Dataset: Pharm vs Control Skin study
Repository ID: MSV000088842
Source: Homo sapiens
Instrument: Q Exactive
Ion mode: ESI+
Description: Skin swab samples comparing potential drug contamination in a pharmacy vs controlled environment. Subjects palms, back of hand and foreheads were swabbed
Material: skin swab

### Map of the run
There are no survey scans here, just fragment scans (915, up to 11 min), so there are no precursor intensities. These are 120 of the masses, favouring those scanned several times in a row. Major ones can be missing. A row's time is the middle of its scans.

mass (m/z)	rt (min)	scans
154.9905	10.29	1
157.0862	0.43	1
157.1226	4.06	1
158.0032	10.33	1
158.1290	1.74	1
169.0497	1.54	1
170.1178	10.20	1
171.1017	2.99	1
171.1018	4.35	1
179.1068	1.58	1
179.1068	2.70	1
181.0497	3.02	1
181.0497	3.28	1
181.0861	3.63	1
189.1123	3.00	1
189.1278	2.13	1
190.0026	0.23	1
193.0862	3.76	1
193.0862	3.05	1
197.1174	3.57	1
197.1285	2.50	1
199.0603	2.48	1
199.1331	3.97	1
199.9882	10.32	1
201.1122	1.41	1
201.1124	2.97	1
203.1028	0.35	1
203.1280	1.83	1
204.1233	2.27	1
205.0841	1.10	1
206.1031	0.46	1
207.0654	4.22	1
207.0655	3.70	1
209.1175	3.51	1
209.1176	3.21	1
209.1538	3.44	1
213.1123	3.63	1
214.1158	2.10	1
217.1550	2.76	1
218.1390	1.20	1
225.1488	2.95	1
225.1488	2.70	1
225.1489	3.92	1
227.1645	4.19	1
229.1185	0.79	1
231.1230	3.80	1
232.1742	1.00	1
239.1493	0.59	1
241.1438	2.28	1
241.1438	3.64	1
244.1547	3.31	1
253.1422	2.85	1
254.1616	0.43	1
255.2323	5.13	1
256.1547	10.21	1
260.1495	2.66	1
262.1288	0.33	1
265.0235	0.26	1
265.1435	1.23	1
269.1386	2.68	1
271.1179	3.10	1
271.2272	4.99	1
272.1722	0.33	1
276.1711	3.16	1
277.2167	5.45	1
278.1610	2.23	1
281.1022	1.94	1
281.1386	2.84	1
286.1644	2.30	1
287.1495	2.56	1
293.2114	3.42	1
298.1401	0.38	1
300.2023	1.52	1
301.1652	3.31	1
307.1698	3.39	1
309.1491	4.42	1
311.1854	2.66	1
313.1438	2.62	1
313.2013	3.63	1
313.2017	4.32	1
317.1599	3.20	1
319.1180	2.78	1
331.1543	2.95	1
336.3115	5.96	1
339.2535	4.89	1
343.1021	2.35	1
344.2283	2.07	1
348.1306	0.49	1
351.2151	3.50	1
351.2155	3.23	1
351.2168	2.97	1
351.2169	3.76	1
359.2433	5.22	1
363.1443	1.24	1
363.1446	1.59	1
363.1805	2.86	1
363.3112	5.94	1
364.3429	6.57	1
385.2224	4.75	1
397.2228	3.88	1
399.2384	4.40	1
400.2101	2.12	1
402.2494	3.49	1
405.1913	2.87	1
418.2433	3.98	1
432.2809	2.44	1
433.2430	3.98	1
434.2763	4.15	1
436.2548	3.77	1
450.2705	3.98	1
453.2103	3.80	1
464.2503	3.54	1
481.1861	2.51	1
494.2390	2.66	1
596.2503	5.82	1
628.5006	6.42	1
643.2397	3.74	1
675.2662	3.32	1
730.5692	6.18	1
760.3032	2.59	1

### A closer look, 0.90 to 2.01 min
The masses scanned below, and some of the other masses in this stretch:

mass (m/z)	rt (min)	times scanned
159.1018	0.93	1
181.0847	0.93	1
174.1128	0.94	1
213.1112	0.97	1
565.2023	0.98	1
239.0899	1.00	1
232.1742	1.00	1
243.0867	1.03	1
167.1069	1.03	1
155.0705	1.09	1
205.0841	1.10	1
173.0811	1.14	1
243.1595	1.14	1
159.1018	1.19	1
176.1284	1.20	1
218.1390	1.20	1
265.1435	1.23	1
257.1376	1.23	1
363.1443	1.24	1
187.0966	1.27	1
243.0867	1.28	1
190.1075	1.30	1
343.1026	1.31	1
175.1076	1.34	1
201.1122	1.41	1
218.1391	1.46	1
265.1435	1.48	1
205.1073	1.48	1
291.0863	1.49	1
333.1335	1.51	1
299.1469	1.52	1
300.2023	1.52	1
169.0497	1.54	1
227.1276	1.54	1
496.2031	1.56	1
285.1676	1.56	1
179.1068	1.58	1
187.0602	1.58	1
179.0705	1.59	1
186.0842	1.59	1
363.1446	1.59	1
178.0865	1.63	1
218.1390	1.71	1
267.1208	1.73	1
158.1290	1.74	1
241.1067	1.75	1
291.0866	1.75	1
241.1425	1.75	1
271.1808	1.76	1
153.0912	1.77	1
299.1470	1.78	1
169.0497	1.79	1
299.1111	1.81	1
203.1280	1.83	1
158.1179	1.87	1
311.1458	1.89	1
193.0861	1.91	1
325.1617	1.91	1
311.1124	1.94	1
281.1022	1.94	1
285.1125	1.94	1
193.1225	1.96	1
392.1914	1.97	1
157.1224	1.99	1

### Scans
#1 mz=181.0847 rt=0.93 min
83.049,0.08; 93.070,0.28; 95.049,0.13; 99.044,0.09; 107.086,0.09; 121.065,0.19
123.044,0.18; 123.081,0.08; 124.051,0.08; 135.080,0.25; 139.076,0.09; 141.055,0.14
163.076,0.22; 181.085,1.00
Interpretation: Mass differences fit CH2O2 to 135.080. Fragments with one fitting formula: 141.055 C7H9O3+, 139.076 C8H11O2+, 135.080 C9H11O+, 123.044 C7H7O2+, 121.065 C8H9O+, 107.086 C8H11+, 99.044 C5H7O2+, 95.049 C6H7O+, 93.070 C7H9+, 83.049 C5H7O+.

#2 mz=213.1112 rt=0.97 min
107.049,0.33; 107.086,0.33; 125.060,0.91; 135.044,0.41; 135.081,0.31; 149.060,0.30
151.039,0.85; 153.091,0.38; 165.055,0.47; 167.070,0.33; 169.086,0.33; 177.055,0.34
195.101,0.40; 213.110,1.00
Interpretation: Mass differences fit H2O to 195.101, C2H6O to 167.070, C2H4O2 to 153.091. Fragments with one fitting formula: 169.086 C9H13O3+, 153.091 C9H13O2+, 135.081 C9H11O+, 125.060 C7H9O2+, 107.086 C8H11+, 107.049 C7H7O+.

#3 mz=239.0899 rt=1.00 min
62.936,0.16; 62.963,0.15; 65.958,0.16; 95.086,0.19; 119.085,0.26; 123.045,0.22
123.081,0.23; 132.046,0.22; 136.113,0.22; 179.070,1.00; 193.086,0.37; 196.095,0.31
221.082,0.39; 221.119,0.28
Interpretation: Ion formula probably C10H16NaO5+. This scan alone may not settle the call.

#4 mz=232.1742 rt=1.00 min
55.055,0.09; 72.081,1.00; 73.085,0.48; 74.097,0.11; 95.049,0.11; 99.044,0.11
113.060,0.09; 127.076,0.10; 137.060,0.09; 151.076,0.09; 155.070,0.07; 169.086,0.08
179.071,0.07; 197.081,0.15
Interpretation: Ion C11H23N2O3+, likely [M+H]+ of C11H22N2O3; structure open. Likely class: Carboxylic acids and derivatives. The selected precursor is its M+1 isotope peak.

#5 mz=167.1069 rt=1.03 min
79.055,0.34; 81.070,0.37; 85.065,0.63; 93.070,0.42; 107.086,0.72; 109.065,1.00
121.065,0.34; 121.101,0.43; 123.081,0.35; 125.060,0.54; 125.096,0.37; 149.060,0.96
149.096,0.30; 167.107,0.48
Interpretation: Ion C10H15O2+, likely [M+H]+ of C10H14O2; structure open.
Annotated peaks:
167.107 = C10H15O2+ precursor
149.096 = C10H13O+ (loss of H2O)
125.096 = C8H13O+ (loss of C2H2O)
125.060 = C7H9O2+ (loss of C3H6)
121.101 = C9H13+ (loss of CH2O2)
121.065 = C8H9O+ (loss of C2H6O)
109.065 = C7H9O+ (loss of C3H6O)
107.086 = C8H11+ (loss of C2H4O2)
93.070 = C7H9+ (loss of C3H6O2)
85.065 = C5H9O+ (loss of C5H6O)
81.070 = C6H9+ (loss of C4H6O2)
79.055 = C6H7+ (loss of C4H8O2)

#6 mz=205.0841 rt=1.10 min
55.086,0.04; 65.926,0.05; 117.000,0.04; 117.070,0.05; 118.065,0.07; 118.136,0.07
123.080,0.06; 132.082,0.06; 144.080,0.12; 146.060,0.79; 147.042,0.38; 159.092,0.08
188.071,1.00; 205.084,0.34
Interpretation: Ion formula probably C10H14NaO3+. Another ion of the same compound would help confirm this. Much of the strong signal is not assigned to this ion.

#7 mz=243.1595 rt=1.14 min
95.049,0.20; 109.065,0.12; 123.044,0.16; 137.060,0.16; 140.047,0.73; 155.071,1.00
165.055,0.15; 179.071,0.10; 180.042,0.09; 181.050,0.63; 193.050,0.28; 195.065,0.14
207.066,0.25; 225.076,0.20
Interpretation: Ion formula probably C13H23O4+.
Annotated peaks:
155.071 = C8H11O3+ (loss of C5H12O)
140.047 = C7H8O3+•
123.044 = C7H7O2+
109.065 = C7H9O+
95.049 = C6H7O+

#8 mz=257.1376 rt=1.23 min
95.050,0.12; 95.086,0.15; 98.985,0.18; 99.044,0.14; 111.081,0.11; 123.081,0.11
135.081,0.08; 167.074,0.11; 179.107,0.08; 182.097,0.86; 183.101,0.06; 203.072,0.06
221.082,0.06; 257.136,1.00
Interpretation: Fragments with one fitting formula: 135.081 C9H11O+, 111.081 C7H11O+, 99.044 C5H7O2+, 95.086 C7H11+, 95.050 C6H7O+.

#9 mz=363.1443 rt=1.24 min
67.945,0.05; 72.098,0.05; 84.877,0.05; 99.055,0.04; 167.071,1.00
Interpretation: Ion formula probably C19H23O7+.
Annotated peaks:
167.071 = C9H11O3+

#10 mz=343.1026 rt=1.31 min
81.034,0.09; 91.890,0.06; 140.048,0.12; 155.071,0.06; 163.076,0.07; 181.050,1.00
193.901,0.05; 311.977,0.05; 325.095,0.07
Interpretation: [M+H-H2O]+ of C15H20O10; a weak lead is COc1cc(C(=O)OCC2OC(O)C(O)C(O)C2O)cc(OC)c1O or something close to it. Likely class: Tannins.
Annotated peaks:
181.050 = C9H9O4+
163.076 = C10H11O2+
155.071 = C8H11O3+
140.048 = C7H8O3+•
81.034 = C5H5O+

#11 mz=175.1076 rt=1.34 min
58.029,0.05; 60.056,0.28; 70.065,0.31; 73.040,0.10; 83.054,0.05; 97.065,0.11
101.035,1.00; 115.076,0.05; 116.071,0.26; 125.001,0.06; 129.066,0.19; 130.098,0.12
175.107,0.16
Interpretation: Ion formula probably C7H15N2O3+. The call may need more than this one scan.
Annotated peaks:
175.107 = C7H15N2O3+ precursor
129.066 = C5H9N2O2+ (loss of C2H6O)
116.071 = C5H10NO2+ (loss of C2H5NO)
115.076 = C6H11O2+ (loss of CH4N2O)
101.035 = C3H5N2O2+ (loss of C4H10O)
97.065 = C6H9O+ (loss of CH6N2O2)
73.040 = C2H5N2O+
70.065 = C4H8N+
58.029 = C2H4NO+
Chance of each structure for C7H14N2O3 [M+H]+:
4,5-diethoxyimidazolidin-2-one, CCOC1NC(=O)NC1OCC, p=15%
other, p=85%

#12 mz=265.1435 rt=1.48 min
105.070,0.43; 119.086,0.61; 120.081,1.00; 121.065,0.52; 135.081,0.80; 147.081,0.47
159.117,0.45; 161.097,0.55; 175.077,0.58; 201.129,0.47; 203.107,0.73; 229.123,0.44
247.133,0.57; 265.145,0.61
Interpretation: Mass differences fit H2O to 247.133, 2 H2O to 229.123, C6H10O4 to 119.086. Fragments with one fitting formula: 159.117 C12H15+, 135.081 C9H11O+, 121.065 C8H9O+, 120.081 C8H10N+, 119.086 C9H11+, 105.070 C8H9+.

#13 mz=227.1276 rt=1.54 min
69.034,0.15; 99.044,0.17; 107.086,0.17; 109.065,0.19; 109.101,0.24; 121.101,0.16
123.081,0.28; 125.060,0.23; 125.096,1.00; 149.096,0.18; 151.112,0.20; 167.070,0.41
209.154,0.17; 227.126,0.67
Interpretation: Formula candidates: C12H19O4+, score 0.87. If right, neutral C12H18O4, [M+H]+. If C12H19O4+: peaks explained: 167.070 C9H11O3+, 151.112 C10H15O+, 149.096 C10H13O+, 125.096 C8H13O+, 125.060 C7H9O2+, 121.101 C9H13+, 109.101 C8H13+, 109.065 C7H9O+, 107.086 C8H11+, 99.044 C5H7O2+, 69.034 C4H5O+.

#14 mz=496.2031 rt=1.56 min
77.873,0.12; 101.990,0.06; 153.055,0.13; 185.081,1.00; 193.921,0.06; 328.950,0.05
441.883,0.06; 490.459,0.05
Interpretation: [M+NH4]+ of C20H30O13; a weak lead is COc1cc(OC2OC(COC3OCC(O)C(O)C3O)C(O)C(O)C2O)cc(OC)c1OC or something close to it.
Annotated peaks:
185.081 = C9H13O4+
153.055 = C8H9O3+

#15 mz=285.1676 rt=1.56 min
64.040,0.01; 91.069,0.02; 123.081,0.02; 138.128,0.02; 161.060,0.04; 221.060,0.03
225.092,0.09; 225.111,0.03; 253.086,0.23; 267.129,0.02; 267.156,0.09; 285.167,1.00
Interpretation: Mass differences fit H2O to 267.156. Fragments with one fitting formula: 138.128 C9H16N+.

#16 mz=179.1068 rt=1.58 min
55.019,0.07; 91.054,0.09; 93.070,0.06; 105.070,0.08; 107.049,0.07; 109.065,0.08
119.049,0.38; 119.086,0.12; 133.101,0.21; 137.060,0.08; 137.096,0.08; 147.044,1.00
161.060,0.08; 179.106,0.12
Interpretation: Ion formula C11H15O2+; adduct and structure open.

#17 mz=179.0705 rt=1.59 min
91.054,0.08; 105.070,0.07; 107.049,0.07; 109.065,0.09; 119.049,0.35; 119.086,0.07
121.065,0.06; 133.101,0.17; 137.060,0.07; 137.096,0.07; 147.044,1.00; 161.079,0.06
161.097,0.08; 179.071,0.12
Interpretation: [M+H]+ of C10H10O3; a weak lead is Methyl 4-hydroxycinnamate, COC(=O)C=Cc1ccc(O)cc1 or something close to it.
Annotated peaks:
179.071 = C10H11O3+ precursor
147.044 = C9H7O2+ (loss of CH4O)
137.060 = C8H9O2+ (loss of C2H2O)
121.065 = C8H9O+ (loss of C2H2O2)
119.049 = C8H7O+ (loss of C2H4O2)
109.065 = C7H9O+ (loss of C3H2O2)
107.049 = C7H7O+ (loss of C3H4O2)
105.070 = C8H9+ (loss of C2H2O3)
91.054 = C7H7+ (loss of C3H4O3)
Chance of each structure for C10H10O3 [M+H]+:
Methyl 4-hydroxycinnamate, COC(=O)C=Cc1ccc(O)cc1, p=39%
Coniferyl aldehyde, COc1cc(C=CC=O)ccc1O, p=7%
other, p=54%

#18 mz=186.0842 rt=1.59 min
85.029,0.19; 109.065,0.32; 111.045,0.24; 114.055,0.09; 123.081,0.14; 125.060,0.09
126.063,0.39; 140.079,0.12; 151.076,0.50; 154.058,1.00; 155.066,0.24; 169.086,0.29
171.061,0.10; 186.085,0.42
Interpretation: Ion formula probably C9H13O4+. The selected precursor is its M+1 isotope peak.

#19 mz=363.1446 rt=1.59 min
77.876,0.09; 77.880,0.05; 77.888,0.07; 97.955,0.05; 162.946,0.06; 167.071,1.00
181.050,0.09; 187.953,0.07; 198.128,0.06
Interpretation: Ion C19H23O7+, likely [M+H]+ of C19H22O7; structure open. This scan alone may not settle the call.
Annotated peaks:
181.050 = C9H9O4+
167.071 = C9H11O3+

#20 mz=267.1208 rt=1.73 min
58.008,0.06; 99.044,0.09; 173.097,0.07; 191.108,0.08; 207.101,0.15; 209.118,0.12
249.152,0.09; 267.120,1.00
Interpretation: Ion formula probably C12H20NaO5+. This scan alone may not settle the call.

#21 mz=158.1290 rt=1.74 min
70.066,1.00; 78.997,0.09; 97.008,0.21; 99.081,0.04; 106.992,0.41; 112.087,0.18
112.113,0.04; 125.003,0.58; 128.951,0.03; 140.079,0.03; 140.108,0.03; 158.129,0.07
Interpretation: Ion formula probably C7H16N3O+. Much of the strong signal is not assigned to this ion.

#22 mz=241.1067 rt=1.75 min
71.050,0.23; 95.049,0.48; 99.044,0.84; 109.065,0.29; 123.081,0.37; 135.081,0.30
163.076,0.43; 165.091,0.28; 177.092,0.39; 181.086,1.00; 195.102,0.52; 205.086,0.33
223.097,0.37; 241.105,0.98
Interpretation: Ion formula probably C12H17O5+. This scan alone may not settle the call.
Annotated peaks:
241.105 = C12H17O5+ precursor
223.097 = C12H15O4+ (loss of H2O)
205.086 = C12H13O3+ (loss of 2 H2O)
195.102 = C11H15O3+ (loss of CH2O2)
181.086 = C10H13O3+ (loss of C2H4O2)
177.092 = C11H13O2+ (loss of CH2O2 + H2O)
165.091 = C10H13O2+ (loss of C2H4O3)
163.076 = C10H11O2+ (loss of C2H6O3)
135.081 = C9H11O+
109.065 = C7H9O+
99.044 = C5H7O2+
95.049 = C6H7O+
71.050 = C4H7O+

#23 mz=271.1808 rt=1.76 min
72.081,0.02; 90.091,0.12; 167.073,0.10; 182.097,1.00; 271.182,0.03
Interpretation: Likely Doxylamine, CN(C)CCOC(C)(c1ccccc1)c1ccccn1 (C17H22N2O, [M+H]+). Likely class: Benzene and substituted derivatives.
Annotated peaks:
271.182 = C17H23N2O+ precursor
182.097 = C13H12N+ (*C(C)(c1ccccc1)c1ccccn1)
167.073 = C12H9N+•
90.091 = C4H12NO+ (*OCCN(C)C)
Chance of each structure for C17H22N2O [M+H]+:
Doxylamine, CN(C)CCOC(C)(c1ccccc1)c1ccccn1, p=87%
other, p=13%

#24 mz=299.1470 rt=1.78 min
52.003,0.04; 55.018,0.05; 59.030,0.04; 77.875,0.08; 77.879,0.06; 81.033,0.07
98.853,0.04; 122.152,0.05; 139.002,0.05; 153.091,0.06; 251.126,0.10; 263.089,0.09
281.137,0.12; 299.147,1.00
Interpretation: Ion formula probably C13H24NaO6+. This scan alone may not settle the call.

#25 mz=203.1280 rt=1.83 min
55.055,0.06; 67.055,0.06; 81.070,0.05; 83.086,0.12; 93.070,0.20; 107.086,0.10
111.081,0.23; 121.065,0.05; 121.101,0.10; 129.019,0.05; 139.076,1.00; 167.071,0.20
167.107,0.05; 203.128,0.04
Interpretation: [M+H]+ of C10H18O4; a weak lead is Sebacic acid, O=C(O)CCCCCCCCC(=O)O or something close to it.
Annotated peaks:
203.128 = C10H19O4+ precursor
167.107 = C10H15O2+ (loss of 2 H2O)
139.076 = C8H11O2+
121.101 = C9H13+
121.065 = C8H9O+
111.081 = C7H11O+ (loss of C3H8O3)
107.086 = C8H11+
93.070 = C7H9+
83.086 = C6H11+
81.070 = C6H9+
67.055 = C5H7+
55.055 = C4H7+
Chance of each structure for C10H18O4 [M+H]+:
Sebacic acid, O=C(O)CCCCCCCCC(=O)O, p=43%
other, p=57%

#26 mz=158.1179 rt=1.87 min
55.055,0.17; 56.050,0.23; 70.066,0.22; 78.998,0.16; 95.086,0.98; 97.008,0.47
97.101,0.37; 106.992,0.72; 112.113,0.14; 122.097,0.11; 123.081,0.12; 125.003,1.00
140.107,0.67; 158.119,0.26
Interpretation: Ion formula C8H16NO2+; adduct and structure open.
Annotated peaks:
158.119 = C8H16NO2+ precursor
140.107 = C8H14NO+ (loss of H2O)
122.097 = C8H12N+ (loss of 2 H2O)
112.113 = C7H14N+ (loss of CH2O2)
97.101 = C7H13+ (loss of CH3NO2)
95.086 = C7H11+ (loss of CH5NO2)
70.066 = C4H8N+ (loss of C4H8O2)
56.050 = C3H6N+
55.055 = C4H7+

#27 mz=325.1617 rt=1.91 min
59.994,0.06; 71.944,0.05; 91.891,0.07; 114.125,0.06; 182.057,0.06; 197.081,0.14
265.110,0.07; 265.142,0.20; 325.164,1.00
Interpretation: Ion formula probably C15H26NaO6+. This scan alone may not settle the call.

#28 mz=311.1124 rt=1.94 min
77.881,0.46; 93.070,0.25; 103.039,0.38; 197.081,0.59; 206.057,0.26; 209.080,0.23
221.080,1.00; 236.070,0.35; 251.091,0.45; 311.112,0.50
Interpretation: Ion formula probably C15H19O7+. This scan alone may not settle the call.
Annotated peaks:
311.112 = C15H19O7+ precursor
221.080 = C12H13O4+ (loss of C3H6O3)
209.080 = C11H13O4+
206.057 = C11H10O4+•
197.081 = C10H13O4+
103.039 = C4H7O3+
93.070 = C7H9+

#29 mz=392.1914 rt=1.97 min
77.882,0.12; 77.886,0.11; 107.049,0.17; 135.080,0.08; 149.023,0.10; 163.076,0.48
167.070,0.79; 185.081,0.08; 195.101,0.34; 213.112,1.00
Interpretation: [M+NH4]+ of C17H26O9; a weak lead is Dihydrosyringin, COc1cc(CCCO)cc(OC)c1OC1OC(CO)C(O)C(O)C1O or something close to it. Likely class: Organooxygen compounds.
Annotated peaks:
213.112 = C11H17O4+
195.101 = C11H15O3+
185.081 = C9H13O4+
167.070 = C9H11O3+
163.076 = C10H11O2+
149.023 = C8H5O3+
135.080 = C9H11O+
107.049 = C7H7O+

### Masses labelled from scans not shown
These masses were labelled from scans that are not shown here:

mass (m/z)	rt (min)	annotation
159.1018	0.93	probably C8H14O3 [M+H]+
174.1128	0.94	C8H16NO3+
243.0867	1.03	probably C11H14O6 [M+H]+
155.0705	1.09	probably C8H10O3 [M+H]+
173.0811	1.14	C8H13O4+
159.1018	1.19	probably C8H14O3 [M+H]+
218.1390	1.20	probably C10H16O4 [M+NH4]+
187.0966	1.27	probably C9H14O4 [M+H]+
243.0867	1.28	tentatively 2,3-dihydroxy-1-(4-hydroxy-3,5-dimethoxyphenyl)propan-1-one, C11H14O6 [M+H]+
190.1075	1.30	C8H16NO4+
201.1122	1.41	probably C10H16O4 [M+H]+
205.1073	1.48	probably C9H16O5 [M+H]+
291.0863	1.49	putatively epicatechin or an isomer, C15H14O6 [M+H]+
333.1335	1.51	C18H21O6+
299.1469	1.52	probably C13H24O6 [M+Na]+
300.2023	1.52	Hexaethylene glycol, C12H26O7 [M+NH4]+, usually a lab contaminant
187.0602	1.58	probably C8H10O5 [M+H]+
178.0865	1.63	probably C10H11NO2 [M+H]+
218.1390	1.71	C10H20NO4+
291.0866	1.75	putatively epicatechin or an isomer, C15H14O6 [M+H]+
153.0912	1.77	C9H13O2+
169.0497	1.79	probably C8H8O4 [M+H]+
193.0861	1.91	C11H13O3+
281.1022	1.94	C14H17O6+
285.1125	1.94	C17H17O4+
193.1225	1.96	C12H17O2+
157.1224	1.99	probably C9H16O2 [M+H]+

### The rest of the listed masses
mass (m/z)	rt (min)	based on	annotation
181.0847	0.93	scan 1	unknown
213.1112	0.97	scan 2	unknown
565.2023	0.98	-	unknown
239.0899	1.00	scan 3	tentatively C10H16NaO5+
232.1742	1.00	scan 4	perhaps an isotope peak of C11H23N2O3+
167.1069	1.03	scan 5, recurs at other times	probably C10H14O2 [M+H]+ (perhaps background, or a peak's tail)
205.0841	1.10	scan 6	tentatively C10H14NaO3+ (the spectrum may be mixed)
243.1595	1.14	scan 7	tentatively C13H23O4+
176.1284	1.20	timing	probably [M+NH4]+ of the molecule that gives 159.1018 (C8H14O3)
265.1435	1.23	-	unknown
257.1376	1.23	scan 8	unknown
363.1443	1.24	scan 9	tentatively C19H23O7+
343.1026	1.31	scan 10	tentatively COc1cc(C(=O)OCC2OC(O)C(O)C(O)C2O)cc(OC)c1O or an isomer, C15H20O10 [M+H-H2O]+
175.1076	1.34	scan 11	tentatively C7H15N2O3+
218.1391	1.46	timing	probably [M+NH4]+ of the molecule that gives 201.1122 (C10H16O4)
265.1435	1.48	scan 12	unknown
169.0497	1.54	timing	probably [M+H-H2O]+ of the molecule that gives 187.0602 (C8H10O5)
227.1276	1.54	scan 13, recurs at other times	unknown (perhaps background, or a peak's tail)
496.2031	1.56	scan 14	tentatively COc1cc(OC2OC(COC3OCC(O)C(O)C3O)C(O)C(O)C2O)cc(OC)c1OC or an isomer, C20H30O13 [M+NH4]+
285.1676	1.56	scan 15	unknown
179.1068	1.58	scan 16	probably C11H15O2+
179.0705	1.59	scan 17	tentatively Methyl 4-hydroxycinnamate or an isomer, C10H10O3 [M+H]+
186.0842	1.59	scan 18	perhaps an isotope peak of C9H13O4+
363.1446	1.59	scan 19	probably C19H22O7 [M+H]+
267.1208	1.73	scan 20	tentatively C12H20NaO5+
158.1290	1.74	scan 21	tentatively C7H16N3O+ (the spectrum may be mixed)
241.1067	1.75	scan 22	tentatively C12H17O5+
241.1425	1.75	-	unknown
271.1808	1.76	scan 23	likely Doxylamine, C17H22N2O [M+H]+
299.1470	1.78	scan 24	tentatively C13H24NaO6+
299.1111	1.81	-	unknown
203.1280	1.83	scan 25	tentatively Sebacic acid or an isomer, C10H18O4 [M+H]+
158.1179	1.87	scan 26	C8H16NO2+
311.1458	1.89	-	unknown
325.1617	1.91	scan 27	tentatively C15H26NaO6+
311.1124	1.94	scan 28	tentatively C15H19O7+
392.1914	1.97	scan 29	tentatively Dihydrosyringin or an isomer, C17H26O9 [M+NH4]+

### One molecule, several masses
- At 1.19 min, 2 masses probably come from one molecule, C8H14O3: 159.1018 [M+H]+ and 176.1284 [M+NH4]+.
- At 1.41 min, 2 masses probably come from one molecule, C10H16O4: 201.1122 [M+H]+ and 218.1391 [M+NH4]+.
- At 1.58 min, 2 masses probably come from one molecule, C8H10O5: 187.0602 [M+H]+ and 169.0497 [M+H-H2O]+.